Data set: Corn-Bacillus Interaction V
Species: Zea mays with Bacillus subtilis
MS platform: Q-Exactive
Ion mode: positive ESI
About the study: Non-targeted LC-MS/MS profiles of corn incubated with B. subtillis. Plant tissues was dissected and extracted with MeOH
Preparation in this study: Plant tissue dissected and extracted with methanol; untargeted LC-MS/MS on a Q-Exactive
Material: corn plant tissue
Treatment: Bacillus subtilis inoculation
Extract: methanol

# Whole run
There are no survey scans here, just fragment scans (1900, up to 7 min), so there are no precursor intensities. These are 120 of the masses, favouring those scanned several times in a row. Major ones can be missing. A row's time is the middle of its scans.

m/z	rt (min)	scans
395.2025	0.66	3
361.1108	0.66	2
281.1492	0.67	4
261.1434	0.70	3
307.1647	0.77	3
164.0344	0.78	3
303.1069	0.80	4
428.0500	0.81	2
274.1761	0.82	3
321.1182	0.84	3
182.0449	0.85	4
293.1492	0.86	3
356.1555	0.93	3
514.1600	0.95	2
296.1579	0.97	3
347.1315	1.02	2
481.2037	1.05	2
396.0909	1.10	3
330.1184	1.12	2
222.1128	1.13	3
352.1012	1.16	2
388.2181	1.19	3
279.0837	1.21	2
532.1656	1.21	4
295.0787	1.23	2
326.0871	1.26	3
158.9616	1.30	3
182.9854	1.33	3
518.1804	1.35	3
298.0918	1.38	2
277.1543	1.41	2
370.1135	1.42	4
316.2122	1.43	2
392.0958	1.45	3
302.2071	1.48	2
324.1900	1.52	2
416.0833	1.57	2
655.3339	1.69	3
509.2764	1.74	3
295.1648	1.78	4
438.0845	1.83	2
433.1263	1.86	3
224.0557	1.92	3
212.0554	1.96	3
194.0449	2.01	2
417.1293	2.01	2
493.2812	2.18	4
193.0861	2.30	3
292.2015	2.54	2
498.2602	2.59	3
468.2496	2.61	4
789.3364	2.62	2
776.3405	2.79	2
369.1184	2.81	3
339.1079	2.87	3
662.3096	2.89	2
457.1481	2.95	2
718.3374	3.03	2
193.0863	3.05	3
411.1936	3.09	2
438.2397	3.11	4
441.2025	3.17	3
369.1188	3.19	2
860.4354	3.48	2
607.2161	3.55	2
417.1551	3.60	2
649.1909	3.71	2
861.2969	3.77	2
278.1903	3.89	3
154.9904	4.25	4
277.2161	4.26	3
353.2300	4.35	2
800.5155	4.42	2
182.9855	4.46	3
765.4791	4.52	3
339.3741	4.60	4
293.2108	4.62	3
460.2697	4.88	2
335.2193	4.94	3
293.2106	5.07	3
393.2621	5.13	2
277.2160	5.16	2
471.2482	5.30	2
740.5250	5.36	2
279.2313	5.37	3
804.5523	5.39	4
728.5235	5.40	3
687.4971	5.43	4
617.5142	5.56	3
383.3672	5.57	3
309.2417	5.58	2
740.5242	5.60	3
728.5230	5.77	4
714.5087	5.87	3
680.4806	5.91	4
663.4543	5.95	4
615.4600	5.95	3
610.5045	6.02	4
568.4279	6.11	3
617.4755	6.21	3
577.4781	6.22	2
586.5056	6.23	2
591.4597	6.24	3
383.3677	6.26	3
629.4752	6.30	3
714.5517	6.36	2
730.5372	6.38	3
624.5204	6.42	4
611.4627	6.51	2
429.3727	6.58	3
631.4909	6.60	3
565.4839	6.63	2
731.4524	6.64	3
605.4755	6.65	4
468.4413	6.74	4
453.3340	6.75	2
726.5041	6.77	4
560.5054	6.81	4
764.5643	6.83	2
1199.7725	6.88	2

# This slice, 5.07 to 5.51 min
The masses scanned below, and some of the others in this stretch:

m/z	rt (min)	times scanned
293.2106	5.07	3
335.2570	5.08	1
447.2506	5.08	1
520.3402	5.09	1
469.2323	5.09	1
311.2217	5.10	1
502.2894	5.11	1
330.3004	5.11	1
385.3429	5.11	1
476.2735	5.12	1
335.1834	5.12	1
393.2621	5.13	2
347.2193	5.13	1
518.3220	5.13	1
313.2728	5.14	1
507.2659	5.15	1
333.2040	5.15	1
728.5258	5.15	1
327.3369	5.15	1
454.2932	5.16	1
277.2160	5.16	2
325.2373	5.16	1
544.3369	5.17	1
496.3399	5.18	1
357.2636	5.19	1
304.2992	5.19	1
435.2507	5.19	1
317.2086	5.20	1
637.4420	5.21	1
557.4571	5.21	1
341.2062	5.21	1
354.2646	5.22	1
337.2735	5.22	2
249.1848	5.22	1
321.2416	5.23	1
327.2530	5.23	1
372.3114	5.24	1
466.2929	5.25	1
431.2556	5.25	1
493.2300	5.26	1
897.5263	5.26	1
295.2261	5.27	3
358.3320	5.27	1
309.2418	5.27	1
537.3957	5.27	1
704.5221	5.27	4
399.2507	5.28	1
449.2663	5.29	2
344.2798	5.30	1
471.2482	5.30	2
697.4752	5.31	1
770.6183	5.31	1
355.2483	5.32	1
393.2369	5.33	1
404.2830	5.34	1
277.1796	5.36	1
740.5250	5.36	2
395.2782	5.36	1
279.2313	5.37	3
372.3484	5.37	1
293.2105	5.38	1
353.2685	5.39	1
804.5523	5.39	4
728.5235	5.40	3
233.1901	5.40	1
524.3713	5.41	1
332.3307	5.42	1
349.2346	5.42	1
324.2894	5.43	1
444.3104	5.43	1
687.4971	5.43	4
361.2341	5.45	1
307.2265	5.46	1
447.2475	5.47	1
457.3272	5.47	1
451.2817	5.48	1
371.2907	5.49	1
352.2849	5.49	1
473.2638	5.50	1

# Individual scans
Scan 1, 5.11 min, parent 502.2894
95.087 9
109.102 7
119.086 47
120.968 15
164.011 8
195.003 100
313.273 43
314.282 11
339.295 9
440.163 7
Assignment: Ion formula probably C23H46NNaO7P+. Class: Glycerophospholipids.
Peaks: 95.087 C7H11+ | 119.086 C9H11+ | 120.968 C2H2O4P+ | 195.003 C3H9NaO6P+ | 313.273 C19H37O3+ | 314.282 C20H37NNa+

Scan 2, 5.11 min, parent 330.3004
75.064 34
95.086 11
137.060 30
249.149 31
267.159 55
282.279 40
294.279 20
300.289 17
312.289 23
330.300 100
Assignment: Ion formula probably C19H40NO3+.

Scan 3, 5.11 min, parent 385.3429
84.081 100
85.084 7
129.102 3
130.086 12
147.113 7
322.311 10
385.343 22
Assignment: Likely formula C22H44N2O3 ([M+H]+, ion C22H45N2O3+). Class: Carboxylic acids and derivatives.
Peaks: 84.081 C5H10N+ | 130.086 C6H12NO2+ | 147.113 C6H15N2O2+ | 322.311 C21H40NO+ | 385.343 precursor
Possible structures for C22H44N2O3 [M+H]+ (probability): 18% 2-amino-6-(hexadecanoylamino)hexanoic acid, CCCCCCCCCCCCCCCC(=O)NCCCCC(N)C(=O)O | 12% Lys-C16:0, CCCCCCCCCCCCCCCC(=O)NC(CCCCN)C(=O)O | 70% something else

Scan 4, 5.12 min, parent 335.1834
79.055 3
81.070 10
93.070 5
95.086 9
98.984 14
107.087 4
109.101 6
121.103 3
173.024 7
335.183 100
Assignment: Ion formula probably C17H28NaO5+.
Peaks: 79.055 C6H7+ | 81.070 C6H9+ | 93.070 C7H9+ | 95.086 C7H11+ | 109.101 C8H13+ | 335.183 precursor

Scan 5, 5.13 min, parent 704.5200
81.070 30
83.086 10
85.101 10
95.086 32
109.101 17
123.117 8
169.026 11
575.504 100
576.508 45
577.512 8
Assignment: Likely formula C38H71O8P ([M+NH4]+, ion C38H75NO8P+). Class: Glycerophospholipids.
Peaks: 81.070 C6H9+ | 83.086 C6H11+ | 85.101 C6H13+ | 95.086 C7H11+ | 109.101 C8H13+ | 123.117 C9H15+ | 169.026 C4H10O5P+ | 575.504 C37H67O4+

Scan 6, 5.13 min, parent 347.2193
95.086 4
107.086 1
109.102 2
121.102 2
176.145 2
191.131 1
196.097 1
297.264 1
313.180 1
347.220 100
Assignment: Ion formula C19H32NaO4+; adduct and structure open. A better scan would help confirm this.

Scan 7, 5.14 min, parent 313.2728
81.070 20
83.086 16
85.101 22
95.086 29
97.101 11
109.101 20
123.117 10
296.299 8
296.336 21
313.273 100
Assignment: Tentatively the lipid MG 16:0 (C19H38O4, [M+H-H2O]+).
Peaks: 81.070 C6H9+ | 83.086 C6H11+ | 85.101 C6H13+ | 95.086 C7H11+ | 97.101 C7H13+ | 109.101 C8H13+ | 123.117 C9H15+ | 313.273 precursor

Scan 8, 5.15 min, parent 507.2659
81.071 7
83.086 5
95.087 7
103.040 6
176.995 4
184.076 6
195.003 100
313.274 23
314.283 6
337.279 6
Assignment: Likely the lipid LPG 16:0 (C22H45O9P, [M+Na]+).
Peaks: 81.071 C6H9+ | 83.086 C6H11+ | 95.087 C7H11+ | 195.003 C3H9NaO6P+ | 313.274 C19H37O3+

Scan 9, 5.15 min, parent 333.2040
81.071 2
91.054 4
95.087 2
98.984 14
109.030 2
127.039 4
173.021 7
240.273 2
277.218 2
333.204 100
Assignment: Ion formula probably C18H30NaO4+.
Peaks: 91.054 C7H7+ | 127.039 C6H7O3+ | 333.204 precursor

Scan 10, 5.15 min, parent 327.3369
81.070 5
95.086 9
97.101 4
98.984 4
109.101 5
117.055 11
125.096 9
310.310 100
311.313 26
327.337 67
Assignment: Likely formula C20H42N2O ([M+H]+, ion C20H43N2O+). Class: Fatty Acyls.
Peaks: 81.070 C6H9+ | 95.086 C7H11+ | 109.101 C8H13+ | 125.096 C8H13O+ | 310.310 C20H40NO+ | 327.337 precursor

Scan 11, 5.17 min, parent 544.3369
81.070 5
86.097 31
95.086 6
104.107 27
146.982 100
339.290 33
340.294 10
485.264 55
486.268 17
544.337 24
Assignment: Likely the lipid LPC 18:1 (C26H52NO7P, [M+Na]+).
Peaks: 81.070 C6H9+ | 86.097 C5H12N+ | 95.086 C7H11+ | 104.107 C5H14NO+ | 146.982 C2H5NaO4P+ | 339.290 C21H39O3+ | 485.264 C23H43NaO7P+ | 544.337 precursor

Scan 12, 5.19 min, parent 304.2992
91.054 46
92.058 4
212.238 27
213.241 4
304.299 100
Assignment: Likely Benzododecinium, CCCCCCCCCCCC[N+](C)(C)Cc1ccccc1 or a close isomer (C21H38N, [M]+). Class: Benzene and substituted derivatives.
Peaks: 91.054 C7H7+ | 212.238 C14H30N+ | 304.299 precursor

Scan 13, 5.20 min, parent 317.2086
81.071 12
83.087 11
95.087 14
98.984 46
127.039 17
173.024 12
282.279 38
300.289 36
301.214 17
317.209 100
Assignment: Ion formula probably C18H30NaO3+. A better scan would help confirm this.

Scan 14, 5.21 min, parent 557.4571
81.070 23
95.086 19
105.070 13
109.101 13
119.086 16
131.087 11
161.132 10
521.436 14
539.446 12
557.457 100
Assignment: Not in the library, but it fragments like DG 36:6 offset by -56.0262 = -C3H4O. 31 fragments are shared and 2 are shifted. So [M+H]+ of C36H60O4. The formula is firmer than the structure.
Peaks: 81.070 C6H9+ | 95.086 C7H11+ | 105.070 C8H9+ | 109.101 C8H13+ | 119.086 C9H11+ | 161.132 C12H17+ | 557.457 precursor

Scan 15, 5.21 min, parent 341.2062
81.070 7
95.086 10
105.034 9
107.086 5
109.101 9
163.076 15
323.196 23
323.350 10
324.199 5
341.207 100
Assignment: Likely formula C20H30O3 ([M+Na]+, ion C20H30NaO3+).
Peaks: 81.070 C6H9+ | 95.086 C7H11+ | 105.034 C7H5O+ | 107.086 C8H11+ | 109.101 C8H13+ | 163.076 C10H11O2+ | 341.207 precursor

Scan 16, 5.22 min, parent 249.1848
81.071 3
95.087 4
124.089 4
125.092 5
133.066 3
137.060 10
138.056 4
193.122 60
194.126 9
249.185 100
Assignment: Ion formula C16H25O2+; adduct and structure open. A better scan would help confirm this.
Peaks: 137.060 C8H9O2+ | 193.122 C12H17O2+ | 249.185 precursor

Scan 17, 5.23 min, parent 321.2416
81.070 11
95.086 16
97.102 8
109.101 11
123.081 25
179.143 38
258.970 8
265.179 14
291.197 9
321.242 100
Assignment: Likely formula C20H32O3 ([M+H]+, ion C20H33O3+).
Peaks: 81.070 C6H9+ | 95.086 C7H11+ | 97.102 C7H13+ | 109.101 C8H13+ | 123.081 C8H11O+ | 179.143 C12H19O+ | 265.179 C16H25O3+ | 291.197 C18H27O3+ | 321.242 precursor

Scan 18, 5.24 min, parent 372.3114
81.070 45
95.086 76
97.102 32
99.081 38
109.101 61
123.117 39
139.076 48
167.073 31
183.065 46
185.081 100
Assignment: Ion formula C21H42NO4+; adduct and structure open.

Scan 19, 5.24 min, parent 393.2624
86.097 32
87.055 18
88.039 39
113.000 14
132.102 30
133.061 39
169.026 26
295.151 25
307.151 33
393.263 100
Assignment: By mass alone: 88.039 C3H6NO2+, 87.055 C3H7N2O+, 86.097 C5H12N+.

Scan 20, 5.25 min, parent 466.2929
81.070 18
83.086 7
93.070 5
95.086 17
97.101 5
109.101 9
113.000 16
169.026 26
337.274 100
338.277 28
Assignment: [M+NH4]+ of C22H41O7P; a weak lead is CCCCCC=CCC=CCCCCCCCC(=O)OCC(O)COP(=O)(O)OC or something close to it. Class: Glycerophospholipids.
Peaks: 81.070 C6H9+ | 83.086 C6H11+ | 93.070 C7H9+ | 95.086 C7H11+ | 97.101 C7H13+ | 109.101 C8H13+ | 113.000 CH6O4P+ | 169.026 C4H10O5P+ | 337.274 C21H37O3+

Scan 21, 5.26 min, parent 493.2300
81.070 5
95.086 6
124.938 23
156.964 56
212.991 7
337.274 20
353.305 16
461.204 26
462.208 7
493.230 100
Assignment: Elutes with scan 20, and together they fit one molecule, C22H41O7P, as [M+NH4]+ there and [M+2Na-H]+ here. Without that clue: Precursor loses CH4O to 461.204. By mass alone: 95.086 C7H11+, 81.070 C6H9+.

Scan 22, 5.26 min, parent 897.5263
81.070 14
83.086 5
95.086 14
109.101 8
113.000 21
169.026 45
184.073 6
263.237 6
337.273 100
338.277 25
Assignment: Elutes with scan 20, and the two masses fit one molecule, C22H41O7P, as [M+NH4]+ there and [2M+H]+ here. That would make the ion C44H83O14P2+.
Peaks: 81.070 C6H9+ | 83.086 C6H11+ | 95.086 C7H11+ | 109.101 C8H13+ | 113.000 CH6O4P+ | 169.026 C4H10O5P+ | 263.237 C18H31O+ | 337.273 C21H37O3+

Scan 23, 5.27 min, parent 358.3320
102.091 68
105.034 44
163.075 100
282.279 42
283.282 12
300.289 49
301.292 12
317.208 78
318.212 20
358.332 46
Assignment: Likely formula C21H43NO3 ([M+H]+, ion C21H44NO3+).

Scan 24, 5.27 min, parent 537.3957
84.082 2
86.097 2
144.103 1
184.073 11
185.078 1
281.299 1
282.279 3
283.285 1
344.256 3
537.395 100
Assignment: By mass alone: 144.103 C7H14NO2+, 86.097 C5H12N+, 84.082 C5H10N+.

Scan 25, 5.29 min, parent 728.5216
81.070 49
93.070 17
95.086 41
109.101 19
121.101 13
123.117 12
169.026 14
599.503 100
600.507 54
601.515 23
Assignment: Likely CCCCCC=CCC=CCCCCCCCC(=O)OCC(COP(=O)(O)OC)OC(=O)CCCCCCCC=CCC=CCCCCC or a close isomer (C40H71O8P, [M+NH4]+).
Peaks: 81.070 C6H9+ | 93.070 C7H9+ | 95.086 C7H11+ | 109.101 C8H13+ | 121.101 C9H13+ | 123.117 C9H15+ | 169.026 C4H10O5P+ | 599.503 C39H67O4+

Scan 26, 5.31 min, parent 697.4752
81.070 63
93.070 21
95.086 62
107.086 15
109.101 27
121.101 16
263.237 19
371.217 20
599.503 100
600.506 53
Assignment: Tentatively the lipid PA 36:4 (C39H69O8P, [M+H]+).
Peaks: 81.070 C6H9+ | 93.070 C7H9+ | 95.086 C7H11+ | 107.086 C8H11+ | 109.101 C8H13+ | 121.101 C9H13+ | 263.237 C18H31O+ | 599.503 C39H67O4+

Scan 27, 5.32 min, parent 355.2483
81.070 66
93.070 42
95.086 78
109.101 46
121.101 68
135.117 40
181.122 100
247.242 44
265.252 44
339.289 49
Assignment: Likely formula C20H34O5 ([M+H]+, ion C20H35O5+).
Peaks: 81.070 C6H9+ | 93.070 C7H9+ | 95.086 C7H11+ | 109.101 C8H13+ | 121.101 C9H13+ | 135.117 C10H15+ | 181.122 C11H17O2+ | 247.242 C18H31+ | 265.252 C18H33O+

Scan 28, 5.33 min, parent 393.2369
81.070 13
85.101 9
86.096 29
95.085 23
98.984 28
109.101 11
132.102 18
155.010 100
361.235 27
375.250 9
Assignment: By mass alone: 109.101 C8H13+, 95.085 C7H11+, 86.096 C5H12N+, 85.101 C6H13+, 81.070 C6H9+.

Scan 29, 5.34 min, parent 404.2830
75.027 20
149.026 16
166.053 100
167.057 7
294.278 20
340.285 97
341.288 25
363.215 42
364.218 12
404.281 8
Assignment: Likely formula C21H41NO4S ([M+H]+, ion C21H42NO4S+). Class: Carboxylic acids and derivatives.
Peaks: 75.027 C3H7S+ | 149.026 C5H9O3S+ | 166.053 C5H12NO3S+ | 294.278 C19H36NO+ | 340.285 C20H38NO3+ | 404.281 precursor
Possible structures for C21H41NO4S [M+H]+ (probability): 14% 2-(hexadecanoylamino)-4-methylsulfinylbutanoic acid, CCCCCCCCCCCCCCCC(=O)NC(CCS(C)=O)C(=O)O (in silico) | 86% something else

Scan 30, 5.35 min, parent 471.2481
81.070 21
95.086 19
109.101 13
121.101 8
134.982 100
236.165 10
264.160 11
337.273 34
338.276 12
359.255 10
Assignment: Appears at about the same time as scan 20, and together they fit one molecule, C22H41O7P, as [M+NH4]+ there and [M+Na]+ here. From this scan alone: By mass alone: 121.101 C9H13+, 109.101 C8H13+, 95.086 C7H11+, 81.070 C6H9+.

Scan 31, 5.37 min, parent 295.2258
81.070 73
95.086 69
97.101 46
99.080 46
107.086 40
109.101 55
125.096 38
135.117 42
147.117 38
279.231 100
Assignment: Ion formula C18H31O3+; adduct and structure open.
Peaks: 81.070 C6H9+ | 95.086 C7H11+ | 97.101 C7H13+ | 99.080 C6H11O+ | 107.086 C8H11+ | 109.101 C8H13+ | 125.096 C8H13O+ | 135.117 C10H15+ | 147.117 C11H15+

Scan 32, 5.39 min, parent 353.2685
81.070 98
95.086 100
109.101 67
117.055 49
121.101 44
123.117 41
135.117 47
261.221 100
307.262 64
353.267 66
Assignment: Tentatively the lipid MG 18:3 (C21H36O4, [M+H]+).
Peaks: 81.070 C6H9+ | 95.086 C7H11+ | 109.101 C8H13+ | 117.055 C5H9O3+ | 121.101 C9H13+ | 123.117 C9H15+ | 135.117 C10H15+ | 261.221 C18H29O+ | 307.262 C20H35O2+ | 353.267 precursor

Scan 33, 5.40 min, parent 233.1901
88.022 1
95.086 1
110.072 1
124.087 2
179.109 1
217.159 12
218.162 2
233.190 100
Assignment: Ion formula probably C16H25O+.
Peaks: 95.086 C7H11+ | 217.159 C15H21O+ | 233.190 precursor
Possible structures for C16H24O [M+H]+ (probability): 16% 1-(3,5-ditert-butylphenyl)ethanone, CC(=O)c1cc(C(C)(C)C)cc(C(C)(C)C)c1 | 84% something else

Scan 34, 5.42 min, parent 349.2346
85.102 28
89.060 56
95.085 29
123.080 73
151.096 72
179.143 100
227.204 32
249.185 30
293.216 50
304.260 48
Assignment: By mass alone: 95.085 C7H11+, 89.060 C4H9O2+, 85.102 C6H13+.

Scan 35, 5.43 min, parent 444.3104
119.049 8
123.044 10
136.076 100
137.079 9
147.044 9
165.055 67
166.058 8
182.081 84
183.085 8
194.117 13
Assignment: Tentatively the lipid FA 18:2 amide of tyrosine (C27H41NO4, [M+H]+).
Peaks: 119.049 C8H7O+ | 123.044 C7H7O2+ | 136.076 C8H10NO+ | 147.044 C9H7O2+ | 165.055 C9H9O3+ | 182.081 C9H12NO3+ | 194.117 C11H16NO2+

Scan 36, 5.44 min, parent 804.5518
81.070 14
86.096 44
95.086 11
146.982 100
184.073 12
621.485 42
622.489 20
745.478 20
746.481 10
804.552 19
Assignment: Tentatively the lipid PC 36:4 (C44H80NO8P, [M+Na]+).
Peaks: 81.070 C6H9+ | 86.096 C5H12N+ | 95.086 C7H11+ | 146.982 C2H5NaO4P+ | 745.478 C41H71NaO8P+ | 804.552 precursor

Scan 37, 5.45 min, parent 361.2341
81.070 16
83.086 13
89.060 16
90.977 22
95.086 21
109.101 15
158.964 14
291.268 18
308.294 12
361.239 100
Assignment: By mass alone: 109.101 C8H13+, 95.086 C7H11+, 89.060 C4H9O2+, 83.086 C6H11+, 81.070 C6H9+.

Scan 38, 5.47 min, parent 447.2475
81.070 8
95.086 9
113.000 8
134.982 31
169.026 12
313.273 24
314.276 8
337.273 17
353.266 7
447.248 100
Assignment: [M+Na]+ of C20H41O7P; a weak lead is CCCCCCCCCCCCCCCC(=O)OCC(O)COP(=O)(O)OC or something close to it. Class: Glycerophospholipids.
Peaks: 81.070 C6H9+ | 95.086 C7H11+ | 134.982 CH5NaO4P+ | 313.273 C19H37O3+ | 337.273 C19H38NaO3+ | 353.266 C19H38NaO4+ | 447.248 precursor
Possible structures for C20H41O7P [M+Na]+ (probability): 41% CCCCCCCCCCCCCCCC(=O)OCC(O)COP(=O)(O)OC | 3% CCCCCCCCCCCCCCCC(=O)OC(CO)COP(=O)(O)OC (in silico) | 56% something else

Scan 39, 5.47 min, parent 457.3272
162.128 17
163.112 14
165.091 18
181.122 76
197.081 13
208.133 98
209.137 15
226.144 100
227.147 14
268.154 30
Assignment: Ion formula probably C24H45N2O6+. This ion alone may not settle the call.
Peaks: 162.128 C11H16N+ | 163.112 C11H15O+ | 165.091 C10H13O2+ | 181.122 C11H17O2+ | 197.081 C10H13O4+ | 208.133 C12H18NO2+ | 226.144 C12H20NO3+ | 268.154 C14H22NO4+

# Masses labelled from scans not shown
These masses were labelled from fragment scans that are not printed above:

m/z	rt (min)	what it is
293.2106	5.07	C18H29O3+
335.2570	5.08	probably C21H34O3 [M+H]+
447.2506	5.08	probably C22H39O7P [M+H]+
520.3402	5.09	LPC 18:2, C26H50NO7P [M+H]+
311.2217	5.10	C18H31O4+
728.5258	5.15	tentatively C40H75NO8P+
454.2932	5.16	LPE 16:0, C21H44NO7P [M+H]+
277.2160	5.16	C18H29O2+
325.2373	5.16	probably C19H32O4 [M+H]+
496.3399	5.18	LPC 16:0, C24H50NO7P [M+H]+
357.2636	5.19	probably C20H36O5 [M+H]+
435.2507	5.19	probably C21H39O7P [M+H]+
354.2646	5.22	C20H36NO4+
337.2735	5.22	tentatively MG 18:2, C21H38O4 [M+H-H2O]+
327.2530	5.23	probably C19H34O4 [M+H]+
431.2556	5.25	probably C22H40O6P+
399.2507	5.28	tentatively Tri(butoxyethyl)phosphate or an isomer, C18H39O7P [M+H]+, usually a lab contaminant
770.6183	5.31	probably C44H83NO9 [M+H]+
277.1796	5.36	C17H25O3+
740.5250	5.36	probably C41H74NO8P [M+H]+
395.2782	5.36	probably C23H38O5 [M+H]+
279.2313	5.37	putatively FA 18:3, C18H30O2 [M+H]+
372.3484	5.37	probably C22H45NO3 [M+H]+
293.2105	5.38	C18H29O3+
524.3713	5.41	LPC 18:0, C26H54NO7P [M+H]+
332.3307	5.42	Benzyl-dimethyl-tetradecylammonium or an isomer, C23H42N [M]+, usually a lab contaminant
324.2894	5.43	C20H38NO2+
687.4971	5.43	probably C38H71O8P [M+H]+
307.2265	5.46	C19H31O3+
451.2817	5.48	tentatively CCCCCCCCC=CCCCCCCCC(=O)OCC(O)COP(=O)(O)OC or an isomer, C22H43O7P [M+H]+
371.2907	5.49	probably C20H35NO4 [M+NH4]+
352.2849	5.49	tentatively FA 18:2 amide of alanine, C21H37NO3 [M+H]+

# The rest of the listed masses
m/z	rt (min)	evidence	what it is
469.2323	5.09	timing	probably [M+Na]+ of the molecule that gives 447.2506 (C22H39O7P)
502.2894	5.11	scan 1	tentatively C23H46NNaO7P+
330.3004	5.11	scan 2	tentatively C19H40NO3+
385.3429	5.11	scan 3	probably C22H44N2O3 [M+H]+
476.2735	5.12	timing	probably [M+Na]+ of the molecule that gives 454.2932 (LPE 16:0)
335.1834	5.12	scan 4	tentatively C17H28NaO5+
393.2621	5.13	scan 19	unknown
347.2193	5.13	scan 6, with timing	probably [M+Na]+ of the molecule that gives 325.2373 (C19H32O4)
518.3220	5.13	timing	probably [M+Na]+ of the molecule that gives 496.3399 (LPC 16:0)
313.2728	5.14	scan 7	tentatively MG 16:0, C19H38O4 [M+H-H2O]+
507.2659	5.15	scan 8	likely LPG 16:0, C22H45O9P [M+Na]+
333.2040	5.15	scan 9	tentatively C18H30NaO4+
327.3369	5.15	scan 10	probably C20H42N2O [M+H]+
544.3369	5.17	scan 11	likely LPC 18:1, C26H52NO7P [M+Na]+
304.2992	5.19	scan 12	likely Benzododecinium or an isomer, C21H38N [M]+, usually a lab contaminant
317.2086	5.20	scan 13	tentatively C18H30NaO3+
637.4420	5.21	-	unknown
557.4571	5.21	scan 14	probably C36H60O4 [M+H]+
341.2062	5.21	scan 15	probably C20H30O3 [M+Na]+
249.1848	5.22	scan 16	probably C16H25O2+
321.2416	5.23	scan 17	probably C20H32O3 [M+H]+
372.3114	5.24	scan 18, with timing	probably [M+NH4]+ of the molecule that gives 337.2735 (tentatively MG 18:2)
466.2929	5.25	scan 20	tentatively CCCCCC=CCC=CCCCCCCCC(=O)OCC(O)COP(=O)(O)OC or an isomer, C22H41O7P [M+NH4]+
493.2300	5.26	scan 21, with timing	probably [M+2Na-H]+ of the molecule that gives 466.2929 (tentatively CCCCCC=CCC=CCCCCCCCC(=O)OCC(O)COP(=O)(O)OC or an isomer)
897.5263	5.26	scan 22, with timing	probably [2M+H]+ of the molecule that gives 466.2929 (tentatively CCCCCC=CCC=CCCCCCCCC(=O)OCC(O)COP(=O)(O)OC or an isomer)
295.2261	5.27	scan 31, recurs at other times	C18H31O3+ (perhaps background, or a peak's tail)
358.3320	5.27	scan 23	probably C21H43NO3 [M+H]+
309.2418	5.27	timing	probably [M+H-H2O]+ of the molecule that gives 327.2530 (C19H34O4)
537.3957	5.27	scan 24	unknown
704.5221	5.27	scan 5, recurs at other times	probably C38H71O8P [M+NH4]+ (perhaps background, or a peak's tail)
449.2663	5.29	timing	probably [M+H]+ of the molecule that gives 466.2929 (tentatively CCCCCC=CCC=CCCCCCCCC(=O)OCC(O)COP(=O)(O)OC or an isomer)
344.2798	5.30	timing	probably [M+NH4]+ of the molecule that gives 327.2530 (C19H34O4)
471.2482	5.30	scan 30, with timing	probably [M+Na]+ of the molecule that gives 466.2929 (tentatively CCCCCC=CCC=CCCCCCCCC(=O)OCC(O)COP(=O)(O)OC or an isomer)
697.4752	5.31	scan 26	tentatively PA 36:4, C39H69O8P [M+H]+
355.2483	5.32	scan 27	probably C20H34O5 [M+H]+
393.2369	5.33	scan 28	unknown
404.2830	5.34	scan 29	probably C21H41NO4S [M+H]+
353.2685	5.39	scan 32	tentatively MG 18:3, C21H36O4 [M+H]+
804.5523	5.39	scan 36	tentatively PC 36:4, C44H80NO8P [M+Na]+
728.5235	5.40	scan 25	likely CCCCCC=CCC=CCCCCCCCC(=O)OCC(COP(=O)(O)OC)OC(=O)CCCCCCCC=CCC=CCCCCC or an isomer, C40H71O8P [M+NH4]+
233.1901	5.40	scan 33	tentatively C16H25O+
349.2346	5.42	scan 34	unknown
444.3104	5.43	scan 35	tentatively FA 18:2 amide of tyrosine, C27H41NO4 [M+H]+
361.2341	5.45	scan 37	unknown
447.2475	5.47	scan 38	tentatively CCCCCCCCCCCCCCCC(=O)OCC(O)COP(=O)(O)OC or an isomer, C20H41O7P [M+Na]+
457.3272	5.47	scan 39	tentatively C24H45N2O6+
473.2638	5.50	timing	probably [M+Na]+ of the molecule that gives 451.2817 (tentatively CCCCCCCCC=CCCCCCCCC(=O)OCC(O)COP(=O)(O)OC or an isomer)

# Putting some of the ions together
- At 5.08 min, 2 masses probably come from one molecule, C22H39O7P: 447.2506 [M+H]+ and 469.2323 [M+Na]+.
- At 5.16 min, 2 masses probably come from one molecule, LPE 16:0 (C21H44NO7P): 454.2932 [M+H]+ and 476.2735 [M+Na]+.
- At 5.16 min, 2 masses probably come from one molecule, C19H32O4: 325.2373 [M+H]+ and 347.2193 [M+Na]+.
- At 5.18 min, 2 masses probably come from one molecule, LPC 16:0 (C24H50NO7P): 496.3399 [M+H]+ and 518.3220 [M+Na]+.
- At 5.22 min, 2 masses probably come from one molecule, tentatively MG 18:2 (C21H38O4): 337.2735 [M+H-H2O]+ and 372.3114 [M+NH4]+.
- At 5.23 min, 3 masses probably come from one molecule, C19H34O4: 327.2530 [M+H]+, 344.2798 [M+NH4]+ and 309.2418 [M+H-H2O]+.
- At 5.25 min, 5 masses probably come from one molecule, tentatively CCCCCC=CCC=CCCCCCCCC(=O)OCC(O)COP(=O)(O)OC or an isomer (C22H41O7P): 466.2929 [M+NH4]+, 449.2663 [M+H]+, 471.2482 [M+Na]+, 493.2300 [M+2Na-H]+ and 897.5263 [2M+H]+.
- At 5.48 min, 2 masses probably come from one molecule, tentatively CCCCCCCCC=CCCCCCCCC(=O)OCC(O)COP(=O)(O)OC or an isomer (C22H43O7P): 451.2817 [M+H]+ and 473.2638 [M+Na]+.